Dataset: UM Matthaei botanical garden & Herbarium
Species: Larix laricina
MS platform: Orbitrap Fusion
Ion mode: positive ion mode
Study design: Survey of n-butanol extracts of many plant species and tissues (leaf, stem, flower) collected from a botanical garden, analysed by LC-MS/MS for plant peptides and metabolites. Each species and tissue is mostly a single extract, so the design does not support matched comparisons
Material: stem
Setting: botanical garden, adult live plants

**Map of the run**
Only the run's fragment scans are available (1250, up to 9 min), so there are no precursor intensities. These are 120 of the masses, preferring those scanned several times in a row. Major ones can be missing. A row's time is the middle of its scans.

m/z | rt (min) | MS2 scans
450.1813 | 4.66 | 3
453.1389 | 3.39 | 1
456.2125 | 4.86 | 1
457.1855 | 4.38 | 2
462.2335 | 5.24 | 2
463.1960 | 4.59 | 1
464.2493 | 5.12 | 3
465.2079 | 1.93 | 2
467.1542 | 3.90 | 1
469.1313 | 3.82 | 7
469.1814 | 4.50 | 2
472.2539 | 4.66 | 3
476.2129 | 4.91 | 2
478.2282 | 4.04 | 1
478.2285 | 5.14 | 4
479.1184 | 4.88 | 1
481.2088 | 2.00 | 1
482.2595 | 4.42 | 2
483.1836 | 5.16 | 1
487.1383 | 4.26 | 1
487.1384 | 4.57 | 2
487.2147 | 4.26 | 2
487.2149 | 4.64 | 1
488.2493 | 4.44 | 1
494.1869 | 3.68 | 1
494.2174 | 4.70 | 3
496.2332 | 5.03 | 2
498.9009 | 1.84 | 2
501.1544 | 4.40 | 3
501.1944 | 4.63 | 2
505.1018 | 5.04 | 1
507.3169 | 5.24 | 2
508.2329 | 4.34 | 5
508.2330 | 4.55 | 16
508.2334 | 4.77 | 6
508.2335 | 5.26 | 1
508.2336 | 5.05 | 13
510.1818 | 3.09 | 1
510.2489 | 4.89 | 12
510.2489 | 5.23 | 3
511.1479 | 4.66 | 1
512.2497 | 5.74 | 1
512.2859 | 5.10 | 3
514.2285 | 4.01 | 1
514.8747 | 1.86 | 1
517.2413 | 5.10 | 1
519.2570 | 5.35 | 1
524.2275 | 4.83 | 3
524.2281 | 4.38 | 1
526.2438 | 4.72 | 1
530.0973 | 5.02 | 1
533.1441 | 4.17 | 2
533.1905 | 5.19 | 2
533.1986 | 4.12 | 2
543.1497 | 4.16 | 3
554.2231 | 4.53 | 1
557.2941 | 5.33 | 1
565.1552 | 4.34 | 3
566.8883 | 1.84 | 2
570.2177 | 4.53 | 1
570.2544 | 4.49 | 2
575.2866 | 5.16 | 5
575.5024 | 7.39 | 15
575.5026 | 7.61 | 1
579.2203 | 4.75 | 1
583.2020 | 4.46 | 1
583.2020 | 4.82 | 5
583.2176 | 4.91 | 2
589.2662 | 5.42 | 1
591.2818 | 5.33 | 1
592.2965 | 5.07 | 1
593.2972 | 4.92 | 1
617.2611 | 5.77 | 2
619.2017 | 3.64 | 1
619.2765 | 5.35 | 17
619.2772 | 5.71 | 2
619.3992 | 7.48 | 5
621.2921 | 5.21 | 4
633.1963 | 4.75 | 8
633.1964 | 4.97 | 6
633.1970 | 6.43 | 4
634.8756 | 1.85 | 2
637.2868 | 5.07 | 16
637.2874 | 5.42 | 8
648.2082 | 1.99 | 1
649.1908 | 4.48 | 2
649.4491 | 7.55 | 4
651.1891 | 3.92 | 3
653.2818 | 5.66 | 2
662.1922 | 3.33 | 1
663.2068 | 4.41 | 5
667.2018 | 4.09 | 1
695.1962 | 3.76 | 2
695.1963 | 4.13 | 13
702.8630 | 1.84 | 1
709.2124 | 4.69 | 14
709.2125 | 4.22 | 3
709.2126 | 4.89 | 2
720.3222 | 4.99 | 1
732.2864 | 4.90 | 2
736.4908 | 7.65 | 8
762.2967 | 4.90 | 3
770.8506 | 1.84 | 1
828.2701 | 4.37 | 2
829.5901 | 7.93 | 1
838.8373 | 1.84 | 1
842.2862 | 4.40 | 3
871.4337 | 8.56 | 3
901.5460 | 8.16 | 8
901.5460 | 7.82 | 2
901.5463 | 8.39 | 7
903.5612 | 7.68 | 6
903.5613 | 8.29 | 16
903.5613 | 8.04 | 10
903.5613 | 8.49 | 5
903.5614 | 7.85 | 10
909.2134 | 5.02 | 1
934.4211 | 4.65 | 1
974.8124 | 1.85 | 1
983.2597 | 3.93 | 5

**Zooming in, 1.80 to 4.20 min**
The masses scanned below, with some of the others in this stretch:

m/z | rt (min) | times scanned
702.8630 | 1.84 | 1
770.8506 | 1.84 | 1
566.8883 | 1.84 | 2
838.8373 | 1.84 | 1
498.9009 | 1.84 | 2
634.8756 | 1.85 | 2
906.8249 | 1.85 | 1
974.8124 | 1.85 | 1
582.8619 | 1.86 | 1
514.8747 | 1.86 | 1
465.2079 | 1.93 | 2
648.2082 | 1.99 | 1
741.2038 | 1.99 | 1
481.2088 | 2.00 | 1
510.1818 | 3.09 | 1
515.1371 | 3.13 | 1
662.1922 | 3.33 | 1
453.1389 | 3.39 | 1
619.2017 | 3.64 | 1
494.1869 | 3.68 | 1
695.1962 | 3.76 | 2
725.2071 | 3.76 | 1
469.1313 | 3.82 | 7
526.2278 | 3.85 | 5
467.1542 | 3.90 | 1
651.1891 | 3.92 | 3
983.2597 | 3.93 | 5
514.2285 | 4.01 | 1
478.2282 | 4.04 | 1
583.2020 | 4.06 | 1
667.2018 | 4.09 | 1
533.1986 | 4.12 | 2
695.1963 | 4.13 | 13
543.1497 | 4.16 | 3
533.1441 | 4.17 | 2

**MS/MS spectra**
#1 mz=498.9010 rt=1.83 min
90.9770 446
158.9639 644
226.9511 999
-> Reads as salt cluster ion. Estimated probability 0.96.

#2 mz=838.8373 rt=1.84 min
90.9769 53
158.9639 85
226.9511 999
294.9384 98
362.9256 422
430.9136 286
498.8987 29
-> Reads as salt cluster ion. Estimated probability 0.89.

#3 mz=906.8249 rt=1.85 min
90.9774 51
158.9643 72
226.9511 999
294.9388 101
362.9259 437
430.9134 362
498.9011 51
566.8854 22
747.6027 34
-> Reads as salt cluster ion. Estimated probability 0.90.

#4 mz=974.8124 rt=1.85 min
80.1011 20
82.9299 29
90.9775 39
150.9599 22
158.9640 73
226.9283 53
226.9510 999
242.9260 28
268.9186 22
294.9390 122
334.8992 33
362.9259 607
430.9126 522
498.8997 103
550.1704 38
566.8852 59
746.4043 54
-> Reads as salt cluster ion. Estimated probability 0.65.

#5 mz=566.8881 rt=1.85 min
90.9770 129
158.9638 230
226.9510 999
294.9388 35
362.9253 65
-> Reads as salt cluster ion. Estimated probability 0.80.

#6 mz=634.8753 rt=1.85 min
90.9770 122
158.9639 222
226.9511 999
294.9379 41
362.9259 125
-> Reads as salt cluster ion. Estimated probability 0.80.

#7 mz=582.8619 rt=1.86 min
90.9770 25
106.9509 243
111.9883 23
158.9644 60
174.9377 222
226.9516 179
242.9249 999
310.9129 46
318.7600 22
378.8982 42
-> Reads as inorganic or metal-containing ion. Estimated probability 0.80.

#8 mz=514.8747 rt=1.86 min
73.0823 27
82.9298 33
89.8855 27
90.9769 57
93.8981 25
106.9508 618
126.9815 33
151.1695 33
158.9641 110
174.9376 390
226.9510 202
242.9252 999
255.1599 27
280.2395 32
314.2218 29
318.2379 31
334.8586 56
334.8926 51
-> Reads as inorganic or metal-containing ion. Estimated probability 0.80.

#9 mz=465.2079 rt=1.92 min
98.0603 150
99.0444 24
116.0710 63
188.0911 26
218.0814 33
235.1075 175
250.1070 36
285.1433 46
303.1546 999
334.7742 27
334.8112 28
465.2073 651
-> [M+H]+ of C19H32N2O11; a weak lead is COC1=C(NC(CCC(N)=O)COC2OC(CO)C(O)C(O)C2O)CC(O)(CO)CC1=O or something close to it. Estimated probability 0.51.
Peak assignments: m/z 98.0603 C5H8NO+; m/z 116.0710 C5H10NO2+; m/z 235.1075 C12H15N2O3+; m/z 285.1433 C13H21N2O5+; m/z 303.1546 C13H23N2O6+; m/z 465.2073 C19H33N2O11+ precursor
Possible structures for C19H32N2O11 [M+H]+ (probability): COC1=C(NC(CCC(N)=O)COC2OC(CO)C(O)C(O)C2O)CC(O)(CO)CC1=O, p=38%; COC1=C(NC(CCC(N)=O)COC2C(CO)OC(O)C(O)C2O)CC(O)(CO)CC1=O, p=18%; COC1=C(NC(CO)CCC(N)=O)CC(CO)(OC2C(CO)OC(O)C(O)C2O)CC1=O, p=3%; other, p=41%

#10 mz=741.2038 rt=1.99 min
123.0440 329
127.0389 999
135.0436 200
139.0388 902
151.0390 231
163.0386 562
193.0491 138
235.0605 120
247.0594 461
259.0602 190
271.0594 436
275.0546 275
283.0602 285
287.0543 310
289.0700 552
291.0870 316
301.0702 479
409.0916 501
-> C36H37O17+; most likely C36H36O17 as [M+H]+. No structure assigned. Estimated probability 0.98. Likely class: Flavonoids.
Peak assignments: m/z 123.0440 C7H7O2+; m/z 127.0389 C6H7O3+; m/z 135.0436 C8H7O2+; m/z 139.0388 C7H7O3+; m/z 151.0390 C8H7O3+; m/z 163.0386 C9H7O3+; m/z 193.0491 C10H9O4+; m/z 235.0605 C12H11O5+; m/z 247.0594 C13H11O5+; m/z 259.0602 C14H11O5+; m/z 271.0594 C15H11O5+; m/z 275.0546 C14H11O6+; m/z 283.0602 C16H11O5+; m/z 287.0543 C15H11O6+; m/z 289.0700 C15H13O6+; m/z 291.0870 C15H15O6+; m/z 301.0702 C16H13O6+; m/z 409.0916 C22H17O8+
Possible structures for C36H36O17 [M+H]+ (probability): 7-O-Glucopyranosylcatechin-(4alpha->8)-catechin, OCC1OC(Oc2cc(O)c3c(c2)OC(c2ccc(O)c(O)c2)C(O)C3c2c(O)cc(O)c3c2OC(c2ccc(O)c(O)c2)C(O)C3)C(O)C(O)C1O, p=6%; OCC1OC(OC2C(c3ccc(O)c(O)c3)Oc3cc(O)cc(O)c3C2c2c(O)cc(O)c3c2OC(c2ccc(O)c(O)c2)C(O)C3)C(O)C(O)C1O, p=5%; other, p=89%

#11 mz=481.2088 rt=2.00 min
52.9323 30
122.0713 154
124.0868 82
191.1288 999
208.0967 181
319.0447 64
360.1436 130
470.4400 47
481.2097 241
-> By mass alone: 124.0868 C6H10N3+, 122.0713 C6H8N3+. No confident formula. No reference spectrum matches.

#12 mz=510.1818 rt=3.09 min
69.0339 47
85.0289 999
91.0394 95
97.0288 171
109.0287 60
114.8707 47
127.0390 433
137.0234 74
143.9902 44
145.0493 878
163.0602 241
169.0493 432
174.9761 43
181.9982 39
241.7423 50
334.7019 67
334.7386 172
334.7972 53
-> Ion formula C20H32NO14+; adduct and structure open. Estimated probability 1.00.
Peak assignments: m/z 69.0339 C4H5O+; m/z 85.0289 C4H5O2+; m/z 91.0394 C3H7O3+; m/z 97.0288 C5H5O2+; m/z 109.0287 C6H5O2+; m/z 127.0390 C6H7O3+; m/z 137.0234 C7H5O3+; m/z 145.0493 C6H9O4+; m/z 163.0602 C6H11O5+; m/z 169.0493 C8H9O4+

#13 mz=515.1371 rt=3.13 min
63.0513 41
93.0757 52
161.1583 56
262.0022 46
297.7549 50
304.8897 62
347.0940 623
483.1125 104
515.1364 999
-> Ion formula probably C20H28NaO14+. Estimated probability 0.83.
Peak assignments: m/z 347.0940 C12H20NaO10+; m/z 483.1125 C19H24NaO13+ loss of CH4O; m/z 515.1364 C20H28NaO14+ precursor
Possible structures for C20H28O14 [M+Na]+ (probability): Cc1cc(OC2OC(COC3OC(CO)C(O)C(O)C3O)C(O)C(O)C2O)cc(O)c1C(=O)O, p=11%; other, p=89%

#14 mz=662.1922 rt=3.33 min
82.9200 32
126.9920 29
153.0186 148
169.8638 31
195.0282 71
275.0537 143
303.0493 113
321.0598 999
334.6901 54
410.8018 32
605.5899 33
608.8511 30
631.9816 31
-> C27H36NO18+; most likely C27H32O18 as [M+NH4]+. No structure assigned. Estimated probability 0.97. Likely class: Flavonoids.
Peak assignments: m/z 153.0186 C7H5O4+; m/z 195.0282 C9H7O5+; m/z 303.0493 C15H11O7+; m/z 321.0598 C15H13O8+

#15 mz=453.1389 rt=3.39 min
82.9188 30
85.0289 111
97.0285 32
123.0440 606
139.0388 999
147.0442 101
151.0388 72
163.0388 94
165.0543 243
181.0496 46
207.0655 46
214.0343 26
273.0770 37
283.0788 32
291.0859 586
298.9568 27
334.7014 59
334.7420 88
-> C21H25O11+; most likely C21H24O11 as [M+H]+. No structure assigned. Estimated probability 0.98. Likely class: Flavonoids.
Peak assignments: m/z 85.0289 C4H5O2+; m/z 123.0440 C7H7O2+; m/z 139.0388 C7H7O3+; m/z 147.0442 C9H7O2+; m/z 151.0388 C8H7O3+; m/z 163.0388 C9H7O3+; m/z 165.0543 C9H9O3+; m/z 181.0496 C9H9O4+; m/z 207.0655 C11H11O4+; m/z 291.0859 C15H15O6+
Possible structures for C21H24O11 [M+H]+ (probability): Catechin 7-O-glucopyranoside, OCC1OC(Oc2cc(O)c3c(c2)OC(c2ccc(O)c(O)c2)C(O)C3)C(O)C(O)C1O, p=50%; Catechin-5-O-glucoside, OCC1OC(Oc2cc(O)cc3c2CC(O)C(c2ccc(O)c(O)c2)O3)C(O)C(O)C1O, p=17%; Catechin 4'-O-glucopyranoside, OCC1OC(Oc2ccc(C3Oc4cc(O)cc(O)c4CC3O)cc2O)C(O)C(O)C1O, p=7%; Catechin 3'-glucoside, OCC1OC(Oc2cc(C3Oc4cc(O)cc(O)c4CC3O)ccc2O)C(O)C(O)C1O, p=5%; other, p=21%

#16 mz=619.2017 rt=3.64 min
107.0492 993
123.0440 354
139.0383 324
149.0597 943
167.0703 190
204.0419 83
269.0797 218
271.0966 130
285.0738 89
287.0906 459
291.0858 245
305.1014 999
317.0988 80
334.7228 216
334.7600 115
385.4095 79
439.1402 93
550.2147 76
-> Ion formula C30H35O14+; adduct and structure open. Estimated probability 0.93. Likely class: Flavonoids.
Peak assignments: m/z 107.0492 C7H7O+; m/z 123.0440 C7H7O2+; m/z 139.0383 C7H7O3+; m/z 149.0597 C9H9O2+; m/z 167.0703 C9H11O3+; m/z 269.0797 C16H13O4+; m/z 271.0966 C16H15O4+; m/z 287.0906 C16H15O5+; m/z 291.0858 C15H15O6+; m/z 305.1014 C16H17O6+; m/z 439.1402 C24H23O8+

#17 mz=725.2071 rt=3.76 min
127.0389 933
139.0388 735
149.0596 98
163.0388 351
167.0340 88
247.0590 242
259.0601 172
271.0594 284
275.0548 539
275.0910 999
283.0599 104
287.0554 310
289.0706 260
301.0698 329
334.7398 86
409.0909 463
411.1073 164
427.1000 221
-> C36H37O16+; most likely C36H36O16 as [M+H]+. No structure assigned. Estimated probability 0.98. Likely class: Flavonoids.
Peak assignments: m/z 127.0389 C6H7O3+; m/z 139.0388 C7H7O3+; m/z 149.0596 C9H9O2+; m/z 163.0388 C9H7O3+; m/z 167.0340 C8H7O4+; m/z 259.0601 C14H11O5+; m/z 271.0594 C15H11O5+; m/z 275.0548 C14H11O6+; m/z 275.0910 C15H15O5+; m/z 283.0599 C16H11O5+; m/z 287.0554 C15H11O6+; m/z 289.0706 C15H13O6+; m/z 301.0698 C16H13O6+; m/z 409.0909 C22H17O8+; m/z 411.1073 C22H19O8+

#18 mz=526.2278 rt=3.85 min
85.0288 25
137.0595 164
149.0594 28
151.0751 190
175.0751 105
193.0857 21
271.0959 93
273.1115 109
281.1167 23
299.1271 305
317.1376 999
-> [M+NH4]+ of C25H32O11; a weak lead is 4,7'-Epoxy-3'-methoxy-4',5,9,9'-lignanetetrol 9'-glucoside, COc1cc(C2Oc3c(O)cc(CCCO)cc3C2COC2OC(CO)C(O)C(O)C2O)ccc1O or something close to it. Estimated probability 0.52. Likely class: 2-arylbenzofuran flavonoids.
Peak assignments: m/z 137.0595 C8H9O2+; m/z 151.0751 C9H11O2+; m/z 175.0751 C11H11O2+; m/z 271.0959 C16H15O4+; m/z 273.1115 C16H17O4+; m/z 299.1271 C18H19O4+; m/z 317.1376 C18H21O5+
Possible structures for C25H32O11 [M+NH4]+ (probability): 4,7'-Epoxy-3'-methoxy-4',5,9,9'-lignanetetrol 9'-glucoside, COc1cc(C2Oc3c(O)cc(CCCO)cc3C2COC2OC(CO)C(O)C(O)C2O)ccc1O, p=28%; Massonianoside D, COc1cc(C2Oc3c(O)cc(CCCO)cc3C2CO)ccc1OC1OC(CO)C(O)C(O)C1O, p=4%; other, p=68%

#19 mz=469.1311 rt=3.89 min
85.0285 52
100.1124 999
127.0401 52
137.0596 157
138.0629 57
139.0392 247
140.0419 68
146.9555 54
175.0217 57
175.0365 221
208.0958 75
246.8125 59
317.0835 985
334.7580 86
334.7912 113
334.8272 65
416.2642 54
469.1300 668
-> Ion formula probably C19H26NaO12+. Estimated probability 0.67.
Peak assignments: m/z 85.0285 C4H5O2+; m/z 137.0596 C8H9O2+; m/z 139.0392 C7H7O3+; m/z 175.0217 C4H8NaO6+; m/z 175.0365 C8H8NaO3+; m/z 317.0835 C11H18NaO9+; m/z 469.1300 C19H26NaO12+ precursor
Possible structures for C19H26O12 [M+Na]+ (probability): Gaultherin, COC(=O)c1ccccc1OC1OC(COC2OCC(O)C(O)C2O)C(O)C(O)C1O, p=9%; Bungeiside D, CC(=O)c1ccc(OC2OC(COC3OCC(O)C(O)C3O)C(O)C(O)C2O)cc1O, p=4%; other, p=87%

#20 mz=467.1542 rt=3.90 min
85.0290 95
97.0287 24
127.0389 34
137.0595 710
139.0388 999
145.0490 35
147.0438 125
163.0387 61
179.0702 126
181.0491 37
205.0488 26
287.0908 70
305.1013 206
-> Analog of Catechin 3-O-glucose (OCC1OC(OC2Cc3c(O)cc(O)cc3OC2c2ccc(O)c(O)c2)C(O)C(O)C1O); mass difference +14.0157, +CH2. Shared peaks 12, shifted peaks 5. That gives C22H26O11 ([M+H]+). Probably one more CH2 (methylated form or homolog); the site is not known. Treat the relationship as a lead only.
Peak assignments: m/z 85.0290 C4H5O2+; m/z 97.0287 C5H5O2+; m/z 127.0389 C6H7O3+; m/z 137.0595 C8H9O2+; m/z 139.0388 C7H7O3+; m/z 145.0490 C6H9O4+; m/z 147.0438 C9H7O2+; m/z 163.0387 C9H7O3+; m/z 179.0702 C10H11O3+; m/z 181.0491 C9H9O4+; m/z 205.0488 C11H9O4+; m/z 287.0908 C16H15O5+; m/z 305.1013 C16H17O6+

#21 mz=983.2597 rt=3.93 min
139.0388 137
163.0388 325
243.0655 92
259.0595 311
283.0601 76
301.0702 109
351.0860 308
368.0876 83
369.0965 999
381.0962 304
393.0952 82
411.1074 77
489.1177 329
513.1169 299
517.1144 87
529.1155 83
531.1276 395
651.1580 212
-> C50H47O21+; most likely C50H46O21 as [M+H]+. No structure assigned. Estimated probability 0.82.
Peak assignments: m/z 139.0388 C7H7O3+; m/z 163.0388 C9H7O3+; m/z 243.0655 C14H11O4+; m/z 259.0595 C14H11O5+; m/z 283.0601 C16H11O5+; m/z 301.0702 C16H13O6+; m/z 351.0860 C20H15O6+; m/z 369.0965 C20H17O7+; m/z 381.0962 C21H17O7+; m/z 393.0952 C22H17O7+; m/z 411.1074 C22H19O8+; m/z 489.1177 C27H21O9+; m/z 513.1169 C29H21O9+; m/z 517.1144 C28H21O10+; m/z 651.1580 C29H31O17+

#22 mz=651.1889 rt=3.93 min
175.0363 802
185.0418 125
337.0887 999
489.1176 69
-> Ion formula probably C28H36NaO16+. Estimated probability 0.68. Likely class: Organooxygen compounds.
Peak assignments: m/z 175.0363 C8H8NaO3+; m/z 185.0418 C6H10NaO5+; m/z 337.0887 C14H18NaO8+

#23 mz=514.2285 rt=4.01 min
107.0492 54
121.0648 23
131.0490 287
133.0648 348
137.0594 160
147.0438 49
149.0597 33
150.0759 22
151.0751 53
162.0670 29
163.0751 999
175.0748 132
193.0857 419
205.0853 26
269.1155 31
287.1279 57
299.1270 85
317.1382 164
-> C24H36NO11+; most likely C24H32O11 as [M+NH4]+. No structure assigned. Estimated probability 0.97. Likely class: Lignan glycosides.
Peak assignments: m/z 107.0492 C7H7O+; m/z 131.0490 C9H7O+; m/z 133.0648 C9H9O+; m/z 137.0594 C8H9O2+; m/z 147.0438 C9H7O2+; m/z 151.0751 C9H11O2+; m/z 163.0751 C10H11O2+; m/z 175.0748 C11H11O2+; m/z 193.0857 C11H13O3+; m/z 287.1279 C17H19O4+; m/z 317.1382 C18H21O5+

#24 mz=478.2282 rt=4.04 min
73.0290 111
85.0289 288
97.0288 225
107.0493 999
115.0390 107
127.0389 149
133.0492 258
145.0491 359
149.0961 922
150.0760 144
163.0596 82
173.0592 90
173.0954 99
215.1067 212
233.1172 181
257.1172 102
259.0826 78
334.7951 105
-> C21H36NO11+; most likely C21H32O11 as [M+NH4]+. No structure assigned. Estimated probability 0.96. Likely class: Fatty Acyls.
Peak assignments: m/z 73.0290 C3H5O2+; m/z 85.0289 C4H5O2+; m/z 97.0288 C5H5O2+; m/z 107.0493 C7H7O+; m/z 115.0390 C5H7O3+; m/z 127.0389 C6H7O3+; m/z 133.0492 C5H9O4+; m/z 145.0491 C6H9O4+; m/z 149.0961 C10H13O+; m/z 150.0760 C5H12NO4+; m/z 163.0596 C6H11O5+; m/z 173.0592 C11H9O2+; m/z 173.0954 C12H13O+; m/z 215.1067 C14H15O2+; m/z 233.1172 C14H17O3+; m/z 257.1172 C16H17O3+; m/z 259.0826 C11H15O7+
Possible structures for C21H32O11 [M+NH4]+ (probability): CC(CCc1ccc(O)cc1)OC1OC(COC2OC(CO)C(O)C2O)C(O)C(O)C1O, p=20%; CC(CCc1ccc(O)cc1)OC1OC(COC2OCC(O)(CO)C2O)C(O)C(O)C1O, p=8%; CC(CCc1ccc(O)cc1)OC1OC(COC2OCC(O)C(O)C2O)C(O)C(O)C1O, p=7%; other, p=65%

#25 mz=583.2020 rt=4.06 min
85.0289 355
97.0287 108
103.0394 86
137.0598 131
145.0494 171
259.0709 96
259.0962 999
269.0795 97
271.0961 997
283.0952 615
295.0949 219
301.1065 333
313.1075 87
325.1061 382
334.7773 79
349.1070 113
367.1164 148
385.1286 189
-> C27H35O14+; most likely C27H34O14 as [M+H]+. No structure assigned. Estimated probability 0.99. Likely class: Stilbenes.
Peak assignments: m/z 85.0289 C4H5O2+; m/z 97.0287 C5H5O2+; m/z 103.0394 C4H7O3+; m/z 137.0598 C8H9O2+; m/z 145.0494 C6H9O4+; m/z 259.0962 C15H15O4+; m/z 271.0961 C16H15O4+; m/z 301.1065 C17H17O5+; m/z 313.1075 C18H17O5+; m/z 325.1061 C19H17O5+; m/z 385.1286 C21H21O7+

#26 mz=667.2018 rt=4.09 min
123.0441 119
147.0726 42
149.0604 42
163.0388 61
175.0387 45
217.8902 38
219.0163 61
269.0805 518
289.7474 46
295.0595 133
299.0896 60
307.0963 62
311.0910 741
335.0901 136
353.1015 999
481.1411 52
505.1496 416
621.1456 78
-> Ion formula probably C34H35O14+. Estimated probability 0.83.
Peak assignments: m/z 123.0441 C7H7O2+; m/z 149.0604 C9H9O2+; m/z 163.0388 C9H7O3+; m/z 175.0387 C10H7O3+; m/z 269.0805 C16H13O4+; m/z 295.0595 C17H11O5+; m/z 307.0963 C19H15O4+; m/z 311.0910 C18H15O5+; m/z 335.0901 C20H15O5+; m/z 353.1015 C20H17O6+; m/z 505.1496 C28H25O9+

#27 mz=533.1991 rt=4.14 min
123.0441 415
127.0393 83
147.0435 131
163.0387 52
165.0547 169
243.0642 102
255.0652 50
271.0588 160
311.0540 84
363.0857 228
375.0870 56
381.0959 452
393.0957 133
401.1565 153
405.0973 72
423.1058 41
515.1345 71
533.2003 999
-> C25H34NaO11+; most likely C25H34O11 as [M+Na]+. No structure assigned. Estimated probability 0.94.
Peak assignments: m/z 123.0441 C7H7O2+; m/z 127.0393 C6H7O3+; m/z 147.0435 C9H7O2+; m/z 163.0387 C9H7O3+; m/z 165.0547 C9H9O3+; m/z 255.0652 C15H11O4+; m/z 271.0588 C13H12NaO5+; m/z 311.0540 C15H12NaO6+; m/z 401.1565 C20H26NaO7+; m/z 533.2003 C25H34NaO11+ precursor

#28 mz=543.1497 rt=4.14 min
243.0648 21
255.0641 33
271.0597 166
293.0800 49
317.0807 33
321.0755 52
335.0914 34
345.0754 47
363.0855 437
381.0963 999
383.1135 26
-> Ion formula C27H27O12+; adduct and structure open. Estimated probability 0.96.
Peak assignments: m/z 271.0597 C15H11O5+; m/z 293.0800 C18H13O4+; m/z 321.0755 C19H13O5+; m/z 345.0754 C21H13O5+; m/z 363.0855 C21H15O6+; m/z 381.0963 C21H17O7+

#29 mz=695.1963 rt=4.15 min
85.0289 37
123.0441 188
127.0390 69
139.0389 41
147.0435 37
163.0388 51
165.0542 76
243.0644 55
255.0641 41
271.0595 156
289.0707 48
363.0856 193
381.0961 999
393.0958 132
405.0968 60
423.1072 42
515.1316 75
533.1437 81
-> C35H35O15+; most likely C35H34O15 as [M+H]+. No structure assigned. Estimated probability 0.97.
Peak assignments: m/z 123.0441 C7H7O2+; m/z 127.0390 C6H7O3+; m/z 139.0389 C7H7O3+; m/z 163.0388 C9H7O3+; m/z 165.0542 C9H9O3+; m/z 243.0644 C14H11O4+; m/z 271.0595 C15H11O5+; m/z 289.0707 C15H13O6+; m/z 363.0856 C21H15O6+; m/z 381.0961 C21H17O7+; m/z 393.0958 C22H17O7+; m/z 405.0968 C23H17O7+; m/z 423.1072 C23H19O8+; m/z 515.1316 C29H23O9+; m/z 533.1437 C29H25O10+

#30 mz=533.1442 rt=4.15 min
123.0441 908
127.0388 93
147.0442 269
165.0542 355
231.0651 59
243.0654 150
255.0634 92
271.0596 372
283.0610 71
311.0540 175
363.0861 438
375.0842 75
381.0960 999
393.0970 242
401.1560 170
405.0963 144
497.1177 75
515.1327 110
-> C29H25O10+; most likely C29H24O10 as [M+H]+. No structure assigned. Estimated probability 0.98.
Peak assignments: m/z 123.0441 C7H7O2+; m/z 127.0388 C6H7O3+; m/z 147.0442 C9H7O2+; m/z 165.0542 C9H9O3+; m/z 231.0651 C13H11O4+; m/z 243.0654 C14H11O4+; m/z 271.0596 C15H11O5+; m/z 283.0610 C16H11O5+; m/z 311.0540 C17H11O6+; m/z 363.0861 C21H15O6+; m/z 381.0960 C21H17O7+; m/z 393.0970 C22H17O7+; m/z 405.0963 C23H17O7+; m/z 515.1327 C29H23O9+ loss of H2O

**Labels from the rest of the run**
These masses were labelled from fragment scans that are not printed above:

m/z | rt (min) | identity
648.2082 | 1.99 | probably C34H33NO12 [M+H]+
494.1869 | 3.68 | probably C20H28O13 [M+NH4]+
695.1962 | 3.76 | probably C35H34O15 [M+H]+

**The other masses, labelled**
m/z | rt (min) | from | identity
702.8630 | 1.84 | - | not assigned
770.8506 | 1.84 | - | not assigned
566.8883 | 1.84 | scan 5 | probably a salt cluster ion
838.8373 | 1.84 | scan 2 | probably a salt cluster ion
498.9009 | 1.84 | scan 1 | probably a salt cluster ion
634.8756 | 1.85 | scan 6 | probably a salt cluster ion
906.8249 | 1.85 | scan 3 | probably a salt cluster ion
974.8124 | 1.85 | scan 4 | probably a salt cluster ion
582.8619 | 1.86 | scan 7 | probably an inorganic or metal-containing ion
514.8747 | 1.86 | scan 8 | probably an inorganic or metal-containing ion
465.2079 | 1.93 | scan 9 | tentatively COC1=C(NC(CCC(N)=O)COC2OC(CO)C(O)C(O)C2O)CC(O)(CO)CC1=O or an isomer, C19H32N2O11 [M+H]+
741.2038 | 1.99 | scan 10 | probably C36H36O17 [M+H]+
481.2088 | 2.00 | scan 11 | not assigned
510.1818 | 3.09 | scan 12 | C20H32NO14+
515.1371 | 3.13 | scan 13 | tentatively C20H28NaO14+
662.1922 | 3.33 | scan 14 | probably C27H32O18 [M+NH4]+
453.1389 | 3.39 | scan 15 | probably C21H24O11 [M+H]+
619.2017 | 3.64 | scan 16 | C30H35O14+
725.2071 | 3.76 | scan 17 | probably C36H36O16 [M+H]+
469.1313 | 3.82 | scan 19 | tentatively C19H26NaO12+
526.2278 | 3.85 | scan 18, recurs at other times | tentatively 4,7'-Epoxy-3'-methoxy-4',5,9,9'-lignanetetrol 9'-glucoside or an isomer, C25H32O11 [M+NH4]+ (perhaps background, or a peak's tail)
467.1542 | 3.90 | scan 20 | probably C22H26O11 [M+H]+
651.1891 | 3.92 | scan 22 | tentatively C28H36NaO16+
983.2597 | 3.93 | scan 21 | probably C50H46O21 [M+H]+
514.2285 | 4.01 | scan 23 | probably C24H32O11 [M+NH4]+
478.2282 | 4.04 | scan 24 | probably C21H32O11 [M+NH4]+
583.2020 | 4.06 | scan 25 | probably C27H34O14 [M+H]+
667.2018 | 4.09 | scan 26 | tentatively C34H35O14+
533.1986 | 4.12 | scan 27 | probably C25H34O11 [M+Na]+
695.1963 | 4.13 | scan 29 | probably C35H34O15 [M+H]+
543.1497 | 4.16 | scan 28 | C27H27O12+
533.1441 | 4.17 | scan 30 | probably C29H24O10 [M+H]+